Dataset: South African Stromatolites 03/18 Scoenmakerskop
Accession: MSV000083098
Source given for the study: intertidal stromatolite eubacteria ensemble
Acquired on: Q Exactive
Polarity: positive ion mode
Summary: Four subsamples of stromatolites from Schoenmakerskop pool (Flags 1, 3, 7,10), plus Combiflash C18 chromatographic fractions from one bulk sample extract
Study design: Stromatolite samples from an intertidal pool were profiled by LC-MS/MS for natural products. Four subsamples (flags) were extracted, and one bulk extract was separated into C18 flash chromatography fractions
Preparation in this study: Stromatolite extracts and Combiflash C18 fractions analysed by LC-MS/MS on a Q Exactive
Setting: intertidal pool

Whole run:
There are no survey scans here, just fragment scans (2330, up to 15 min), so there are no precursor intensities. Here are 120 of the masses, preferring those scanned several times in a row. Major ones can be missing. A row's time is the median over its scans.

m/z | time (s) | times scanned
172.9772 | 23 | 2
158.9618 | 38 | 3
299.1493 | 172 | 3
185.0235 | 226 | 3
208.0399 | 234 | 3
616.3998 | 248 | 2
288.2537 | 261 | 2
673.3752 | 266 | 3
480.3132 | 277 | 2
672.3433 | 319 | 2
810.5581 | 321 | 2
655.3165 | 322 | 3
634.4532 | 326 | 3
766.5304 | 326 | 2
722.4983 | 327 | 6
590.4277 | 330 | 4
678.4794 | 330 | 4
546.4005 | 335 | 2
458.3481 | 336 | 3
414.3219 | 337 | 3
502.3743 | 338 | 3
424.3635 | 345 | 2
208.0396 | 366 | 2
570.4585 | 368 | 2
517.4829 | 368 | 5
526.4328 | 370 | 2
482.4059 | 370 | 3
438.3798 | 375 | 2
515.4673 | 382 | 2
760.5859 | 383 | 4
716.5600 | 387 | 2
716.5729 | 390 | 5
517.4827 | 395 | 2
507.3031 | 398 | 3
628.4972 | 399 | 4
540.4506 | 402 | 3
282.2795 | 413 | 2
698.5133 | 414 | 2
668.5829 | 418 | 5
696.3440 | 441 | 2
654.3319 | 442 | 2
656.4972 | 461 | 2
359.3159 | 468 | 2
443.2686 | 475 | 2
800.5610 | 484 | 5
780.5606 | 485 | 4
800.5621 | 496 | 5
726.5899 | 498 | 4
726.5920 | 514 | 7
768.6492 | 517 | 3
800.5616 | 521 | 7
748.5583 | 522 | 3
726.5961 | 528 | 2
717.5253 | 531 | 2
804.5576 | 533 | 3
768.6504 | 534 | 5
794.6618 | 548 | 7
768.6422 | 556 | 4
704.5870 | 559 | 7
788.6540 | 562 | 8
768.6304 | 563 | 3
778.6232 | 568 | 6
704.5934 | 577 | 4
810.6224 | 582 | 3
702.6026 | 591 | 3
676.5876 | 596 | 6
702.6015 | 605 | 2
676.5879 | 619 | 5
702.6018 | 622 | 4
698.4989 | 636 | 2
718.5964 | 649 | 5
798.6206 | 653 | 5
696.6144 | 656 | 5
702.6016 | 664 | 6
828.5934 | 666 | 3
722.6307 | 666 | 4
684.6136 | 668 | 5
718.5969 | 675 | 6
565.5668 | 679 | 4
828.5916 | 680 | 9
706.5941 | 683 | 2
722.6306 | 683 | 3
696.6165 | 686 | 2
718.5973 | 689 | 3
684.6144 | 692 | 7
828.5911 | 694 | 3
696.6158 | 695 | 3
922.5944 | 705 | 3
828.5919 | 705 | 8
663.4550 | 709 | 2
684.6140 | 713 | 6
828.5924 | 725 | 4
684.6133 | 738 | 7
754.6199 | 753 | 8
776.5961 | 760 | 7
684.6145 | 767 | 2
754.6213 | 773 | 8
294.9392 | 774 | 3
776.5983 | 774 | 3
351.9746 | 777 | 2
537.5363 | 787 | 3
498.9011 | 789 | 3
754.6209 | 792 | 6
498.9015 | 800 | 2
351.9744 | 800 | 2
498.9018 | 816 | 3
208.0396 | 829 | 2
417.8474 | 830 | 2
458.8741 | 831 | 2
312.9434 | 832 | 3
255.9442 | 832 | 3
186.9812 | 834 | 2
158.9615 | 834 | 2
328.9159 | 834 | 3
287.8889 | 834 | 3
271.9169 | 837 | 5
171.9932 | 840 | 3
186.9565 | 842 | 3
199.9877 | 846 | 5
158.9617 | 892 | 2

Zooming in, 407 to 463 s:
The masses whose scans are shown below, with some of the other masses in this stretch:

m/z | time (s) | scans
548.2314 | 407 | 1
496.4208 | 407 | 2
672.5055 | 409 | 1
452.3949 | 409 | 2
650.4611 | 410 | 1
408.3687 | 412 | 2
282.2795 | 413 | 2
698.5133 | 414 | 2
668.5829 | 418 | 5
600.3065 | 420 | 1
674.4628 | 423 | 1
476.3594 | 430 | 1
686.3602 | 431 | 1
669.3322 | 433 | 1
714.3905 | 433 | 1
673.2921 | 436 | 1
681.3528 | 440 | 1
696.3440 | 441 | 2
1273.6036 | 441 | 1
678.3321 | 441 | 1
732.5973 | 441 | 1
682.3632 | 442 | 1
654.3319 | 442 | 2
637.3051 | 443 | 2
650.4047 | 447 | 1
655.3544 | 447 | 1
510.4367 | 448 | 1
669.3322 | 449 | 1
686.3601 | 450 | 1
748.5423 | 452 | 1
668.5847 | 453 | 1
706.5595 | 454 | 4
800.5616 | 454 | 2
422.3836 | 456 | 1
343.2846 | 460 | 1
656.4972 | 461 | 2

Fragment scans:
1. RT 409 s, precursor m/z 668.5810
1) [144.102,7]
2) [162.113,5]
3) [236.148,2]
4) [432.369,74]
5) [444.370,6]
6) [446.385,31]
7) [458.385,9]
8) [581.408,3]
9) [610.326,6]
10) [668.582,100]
Tentative composition C40H78NO6+.
Peaks:
- 668.582 C40H78NO6+ (precursor)
- 458.385 C26H52NO5+
- 446.385 C25H52NO5+
- 444.370 C25H50NO5+
- 432.369 C24H50NO5+
- 162.113 C7H16NO3+
- 144.102 C7H14NO2+

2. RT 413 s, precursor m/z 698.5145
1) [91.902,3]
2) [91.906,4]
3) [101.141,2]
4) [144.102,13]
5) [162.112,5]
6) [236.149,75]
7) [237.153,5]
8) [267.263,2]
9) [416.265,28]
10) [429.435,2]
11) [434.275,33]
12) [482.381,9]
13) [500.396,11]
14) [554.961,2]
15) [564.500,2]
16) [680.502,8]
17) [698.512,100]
Tentative composition C41H73KNO5+. This ion alone may not settle the call.
Peaks:
- 698.512 C41H73KNO5+ (precursor)
- 680.502 C41H71KNO4+
- 236.149 C10H22NO5+
- 162.112 C7H16NO3+
- 144.102 C7H14NO2+

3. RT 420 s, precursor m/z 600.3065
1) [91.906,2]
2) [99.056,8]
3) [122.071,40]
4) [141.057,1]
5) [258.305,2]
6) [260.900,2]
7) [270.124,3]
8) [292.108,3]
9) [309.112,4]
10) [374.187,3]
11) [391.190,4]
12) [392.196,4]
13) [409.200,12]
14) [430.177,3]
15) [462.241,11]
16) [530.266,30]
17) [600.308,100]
Low-mass fragments fit 122.071 C6H8N3+, 99.056 C4H7N2O+.

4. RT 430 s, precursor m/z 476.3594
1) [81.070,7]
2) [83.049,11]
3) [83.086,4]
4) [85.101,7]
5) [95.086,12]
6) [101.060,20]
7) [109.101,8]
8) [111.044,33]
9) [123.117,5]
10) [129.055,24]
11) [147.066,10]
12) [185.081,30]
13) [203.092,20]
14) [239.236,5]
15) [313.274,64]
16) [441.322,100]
Composition C25H50NO7+; not identified further. Class: Glycerolipids.
Peaks:
- 441.322 C25H45O6+
- 313.274 C19H37O3+
- 239.236 C16H31O+
- 203.092 C9H15O5+
- 185.081 C9H13O4+
- 147.066 C6H11O4+
- 129.055 C6H9O3+
- 123.117 C9H15+
- 111.044 C6H7O2+
- 109.101 C8H13+
- 101.060 C5H9O2+
- 95.086 C7H11+
- 85.101 C6H13+
- 83.086 C6H11+
- 83.049 C5H7O+
- 81.070 C6H9+

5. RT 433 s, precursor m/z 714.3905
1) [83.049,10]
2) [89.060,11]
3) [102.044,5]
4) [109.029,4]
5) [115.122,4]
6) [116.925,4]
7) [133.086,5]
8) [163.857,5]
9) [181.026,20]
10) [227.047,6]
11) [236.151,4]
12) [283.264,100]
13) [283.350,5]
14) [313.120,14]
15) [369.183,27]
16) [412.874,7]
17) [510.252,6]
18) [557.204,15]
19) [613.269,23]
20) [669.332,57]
Neutral losses: C2H7N to 669.332. Low-mass fragments fit 89.060 C4H9O2+, 83.049 C5H7O+.

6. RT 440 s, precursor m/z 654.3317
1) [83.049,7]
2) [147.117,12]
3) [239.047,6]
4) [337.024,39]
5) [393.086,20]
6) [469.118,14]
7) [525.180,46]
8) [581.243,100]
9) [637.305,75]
[M+NH4]+ of C33H50O8P2; best candidate, uncertain: CC(C)(C)c1ccc(OP2(=O)OCC3(CO2)COP(=O)(Oc2ccc(C(C)(C)C)cc2C(C)(C)C)OC3)c(C(C)(C)C)c1. Class: Organic phosphoric acids and derivatives.
Peaks:
- 637.305 C33H51O8P2+
- 581.243 C29H43O8P2+
- 525.180 C25H35O8P2+
- 469.118 C21H27O8P2+
- 393.086 C15H23O8P2+
- 337.024 C11H15O8P2+
- 239.047 C11H12O4P+
- 147.117 C11H15+
- 83.049 C5H7O+
Candidates for C33H50O8P2 [M+NH4]+, with the chance of each:
- CC(C)(C)c1ccc(OP2(=O)OCC3(CO2)COP(=O)(Oc2ccc(C(C)(C)C)cc2C(C)(C)C)OC3)c(C(C)(C)C)c1 (0.66)
- not listed (0.34)

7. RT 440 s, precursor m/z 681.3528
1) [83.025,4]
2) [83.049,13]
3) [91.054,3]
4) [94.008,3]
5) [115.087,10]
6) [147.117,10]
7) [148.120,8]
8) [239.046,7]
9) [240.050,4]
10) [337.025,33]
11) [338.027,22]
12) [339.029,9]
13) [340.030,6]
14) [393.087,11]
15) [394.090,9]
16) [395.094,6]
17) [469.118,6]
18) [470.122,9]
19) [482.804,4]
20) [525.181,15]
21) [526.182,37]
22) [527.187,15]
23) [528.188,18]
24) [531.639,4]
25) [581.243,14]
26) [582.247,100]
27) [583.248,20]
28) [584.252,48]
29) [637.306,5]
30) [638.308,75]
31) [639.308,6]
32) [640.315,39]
Low-mass fragments fit 147.117 C11H15+, 115.087 C5H11N2O+, 83.049 C5H7O+.

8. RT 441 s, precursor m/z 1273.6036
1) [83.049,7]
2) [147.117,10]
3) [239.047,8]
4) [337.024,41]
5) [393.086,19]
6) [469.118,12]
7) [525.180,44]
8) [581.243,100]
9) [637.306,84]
Comes out with scan 6, and the two masses fit one molecule, C33H50O8P2, as [M+NH4]+ there and [2M+H]+ here. Going by this scan only: The ion at 637.306 would be the monomer if this is a proton-bound dimer. Low-mass fragments fit 147.117 C11H15+, 83.049 C5H7O+.

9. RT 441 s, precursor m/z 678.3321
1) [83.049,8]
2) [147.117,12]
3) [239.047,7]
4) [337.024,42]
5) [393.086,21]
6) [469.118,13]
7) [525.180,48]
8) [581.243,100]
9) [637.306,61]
Tentative composition C35H54NO8P2+. This ion alone may not settle the call.
Peaks:
- 637.306 C33H51O8P2+
- 581.243 C29H43O8P2+
- 525.180 C25H35O8P2+
- 469.118 C21H27O8P2+
- 393.086 C15H23O8P2+
- 337.024 C11H15O8P2+
- 239.047 C11H12O4P+
- 147.117 C11H15+
- 83.049 C5H7O+

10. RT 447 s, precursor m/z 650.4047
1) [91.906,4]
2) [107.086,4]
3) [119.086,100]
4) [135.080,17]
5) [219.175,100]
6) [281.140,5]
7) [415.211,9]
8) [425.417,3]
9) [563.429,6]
Low-mass fragments fit 135.080 C9H11O+, 119.086 C9H11+.

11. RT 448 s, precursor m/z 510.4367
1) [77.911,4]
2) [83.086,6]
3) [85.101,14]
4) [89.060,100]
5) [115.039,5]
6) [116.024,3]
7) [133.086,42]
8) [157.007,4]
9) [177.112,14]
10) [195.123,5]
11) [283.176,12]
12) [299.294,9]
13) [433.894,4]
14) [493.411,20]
C27H60NO7+; most likely C27H56O7 as [M+NH4]+. No structure assigned.
Peaks:
- 493.411 C27H57O7+
- 283.176 C12H27O7+
- 195.123 C8H19O5+
- 115.039 C5H7O3+
- 85.101 C6H13+
- 83.086 C6H11+
Candidates for C27H56O7 [M+NH4]+, with the chance of each:
- CCCCCCCCCCCCCCCOCCOCCOCCOCCOCCOCCO (0.50)
- not listed (0.50)

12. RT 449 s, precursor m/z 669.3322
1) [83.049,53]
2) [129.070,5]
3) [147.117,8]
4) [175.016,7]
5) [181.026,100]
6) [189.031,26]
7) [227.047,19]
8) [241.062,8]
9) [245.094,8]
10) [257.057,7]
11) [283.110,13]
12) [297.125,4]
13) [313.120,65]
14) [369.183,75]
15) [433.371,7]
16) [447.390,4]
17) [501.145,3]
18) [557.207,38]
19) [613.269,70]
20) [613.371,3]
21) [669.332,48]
C34H55O9P2+; most likely C34H54O9P2 as [M+H]+. No structure assigned.
Peaks:
- 669.332 C34H55O9P2+ (precursor)
- 613.269 C30H47O9P2+
- 557.207 C26H39O9P2+
- 369.183 C19H30O5P+
- 313.120 C15H22O5P+
- 283.110 C14H20O4P+
- 257.057 C11H14O5P+
- 245.094 C11H18O4P+
- 241.062 C11H14O4P+
- 227.047 C10H12O4P+
- 189.031 C7H10O4P+
- 181.026 C5H10O5P+
- 175.016 C6H8O4P+
- 147.117 C11H15+
- 129.070 C10H9+
- 83.049 C5H7O+
Candidates for C34H54O9P2 [M+H]+, with the chance of each:
- COP(=O)(OCC1(CO)COP(=O)(Oc2ccc(C(C)(C)C)cc2C(C)(C)C)OC1)Oc1ccc(C(C)(C)C)cc1C(C)(C)C (in silico) (0.19)
- not listed (0.81)

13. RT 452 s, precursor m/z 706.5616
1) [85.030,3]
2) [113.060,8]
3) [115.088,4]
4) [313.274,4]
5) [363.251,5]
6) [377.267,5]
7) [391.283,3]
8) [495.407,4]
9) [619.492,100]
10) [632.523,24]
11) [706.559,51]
Tentative composition C40H77NNaO7+.
Peaks:
- 706.559 C40H77NNaO7+ (precursor)
- 632.523 C37H71NNaO5+
- 377.267 C21H38NaO4+
- 363.251 C20H36NaO4+
- 313.274 C19H37O3+
- 113.060 C6H9O2+

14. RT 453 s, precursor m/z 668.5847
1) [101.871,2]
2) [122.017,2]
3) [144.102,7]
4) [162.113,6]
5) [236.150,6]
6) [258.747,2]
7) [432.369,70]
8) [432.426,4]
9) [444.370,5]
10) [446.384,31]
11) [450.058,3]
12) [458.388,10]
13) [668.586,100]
Tentative composition C40H78NO6+.
Peaks:
- 668.586 C40H78NO6+ (precursor)
- 446.384 C25H52NO5+
- 444.370 C25H50NO5+
- 432.369 C24H50NO5+
- 236.150 C10H22NO5+
- 162.113 C7H16NO3+
- 144.102 C7H14NO2+

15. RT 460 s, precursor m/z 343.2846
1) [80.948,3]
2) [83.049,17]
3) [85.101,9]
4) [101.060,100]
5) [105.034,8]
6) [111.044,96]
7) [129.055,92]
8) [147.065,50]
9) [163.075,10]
C20H39O4+; most likely C20H38O4 as [M+H]+. No structure assigned.
Peaks:
- 147.065 C6H11O4+
- 129.055 C6H9O3+
- 111.044 C6H7O2+
- 105.034 C7H5O+
- 101.060 C5H9O2+
- 85.101 C6H13+
- 83.049 C5H7O+
Candidates for C20H38O4 [M+H]+, with the chance of each:
- 6-oxo-6-tetradecoxyhexanoic acid, CCCCCCCCCCCCCCOC(=O)CCCCC(=O)O (0.45)
- 6-(12-methyltridecoxy)-6-oxohexanoic acid, CC(C)CCCCCCCCCCCOC(=O)CCCCC(=O)O (0.05)
- not listed (0.50)

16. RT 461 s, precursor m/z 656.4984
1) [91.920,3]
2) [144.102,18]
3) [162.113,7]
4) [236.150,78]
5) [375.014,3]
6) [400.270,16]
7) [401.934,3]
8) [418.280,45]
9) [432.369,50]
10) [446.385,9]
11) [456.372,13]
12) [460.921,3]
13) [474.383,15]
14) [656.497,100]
Low-mass fragments fit 162.113 C7H16NO3+, 144.102 C7H14NO2+.

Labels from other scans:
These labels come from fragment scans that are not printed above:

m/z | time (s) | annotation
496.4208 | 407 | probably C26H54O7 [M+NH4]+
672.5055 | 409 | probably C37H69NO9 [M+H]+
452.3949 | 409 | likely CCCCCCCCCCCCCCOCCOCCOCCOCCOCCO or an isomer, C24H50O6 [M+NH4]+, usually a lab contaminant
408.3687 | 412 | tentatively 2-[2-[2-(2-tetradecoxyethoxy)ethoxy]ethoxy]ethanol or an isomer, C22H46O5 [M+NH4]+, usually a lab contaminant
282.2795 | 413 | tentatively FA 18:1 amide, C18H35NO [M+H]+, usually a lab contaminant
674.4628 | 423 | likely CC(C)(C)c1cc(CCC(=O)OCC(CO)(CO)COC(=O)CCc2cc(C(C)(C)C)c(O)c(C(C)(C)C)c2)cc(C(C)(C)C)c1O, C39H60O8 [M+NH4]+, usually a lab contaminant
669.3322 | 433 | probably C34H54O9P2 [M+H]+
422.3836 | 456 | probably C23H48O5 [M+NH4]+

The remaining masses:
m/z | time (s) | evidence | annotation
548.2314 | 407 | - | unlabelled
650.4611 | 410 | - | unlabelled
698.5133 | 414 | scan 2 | tentatively C41H73KNO5+
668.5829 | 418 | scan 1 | tentatively C40H78NO6+
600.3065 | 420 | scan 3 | unlabelled
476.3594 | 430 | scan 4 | C25H50NO7+
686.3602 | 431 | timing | probably [M+NH4]+ of the molecule that gives 669.3322 (C34H54O9P2)
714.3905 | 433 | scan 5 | unlabelled
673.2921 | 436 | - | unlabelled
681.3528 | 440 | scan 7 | unlabelled
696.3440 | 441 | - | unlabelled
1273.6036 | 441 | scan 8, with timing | probably [2M+H]+ of the molecule that gives 654.3319 (C33H50O8P2), usually a lab contaminant
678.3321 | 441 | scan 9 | tentatively C35H54NO8P2+
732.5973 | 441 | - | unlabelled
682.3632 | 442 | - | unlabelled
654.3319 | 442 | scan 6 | tentatively CC(C)(C)c1ccc(OP2(=O)OCC3(CO2)COP(=O)(Oc2ccc(C(C)(C)C)cc2C(C)(C)C)OC3)c(C(C)(C)C)c1, C33H50O8P2 [M+NH4]+, usually a lab contaminant
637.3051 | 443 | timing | probably [M+H]+ of the molecule that gives 654.3319 (C33H50O8P2), usually a lab contaminant
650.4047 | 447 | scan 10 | unlabelled
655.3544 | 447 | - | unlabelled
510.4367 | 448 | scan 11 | probably C27H56O7 [M+NH4]+
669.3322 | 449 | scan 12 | probably C34H54O9P2 [M+H]+
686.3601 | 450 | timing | probably [M+NH4]+ of the molecule that gives 669.3322 (C34H54O9P2)
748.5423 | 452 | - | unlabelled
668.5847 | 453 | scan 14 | tentatively C40H78NO6+
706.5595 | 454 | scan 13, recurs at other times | tentatively C40H77NNaO7+ (perhaps background, or a peak's tail)
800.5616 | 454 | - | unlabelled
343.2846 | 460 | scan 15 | probably C20H38O4 [M+H]+
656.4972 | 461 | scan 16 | unlabelled

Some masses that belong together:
- At 433 s, 2 masses probably come from one molecule, C34H54O9P2: 669.3322 [M+H]+ and 686.3602 [M+NH4]+.
- At 442 s, 3 masses probably come from one molecule, tentatively CC(C)(C)c1ccc(OP2(=O)OCC3(CO2)COP(=O)(Oc2ccc(C(C)(C)C)cc2C(C)(C)C)OC3)c(C(C)(C)C)c1 (C33H50O8P2), usually a lab contaminant: 654.3319 [M+NH4]+, 637.3051 [M+H]+ and 1273.6036 [2M+H]+.
- At 449 s, 2 masses probably come from one molecule, C34H54O9P2: 669.3322 [M+H]+ and 686.3601 [M+NH4]+.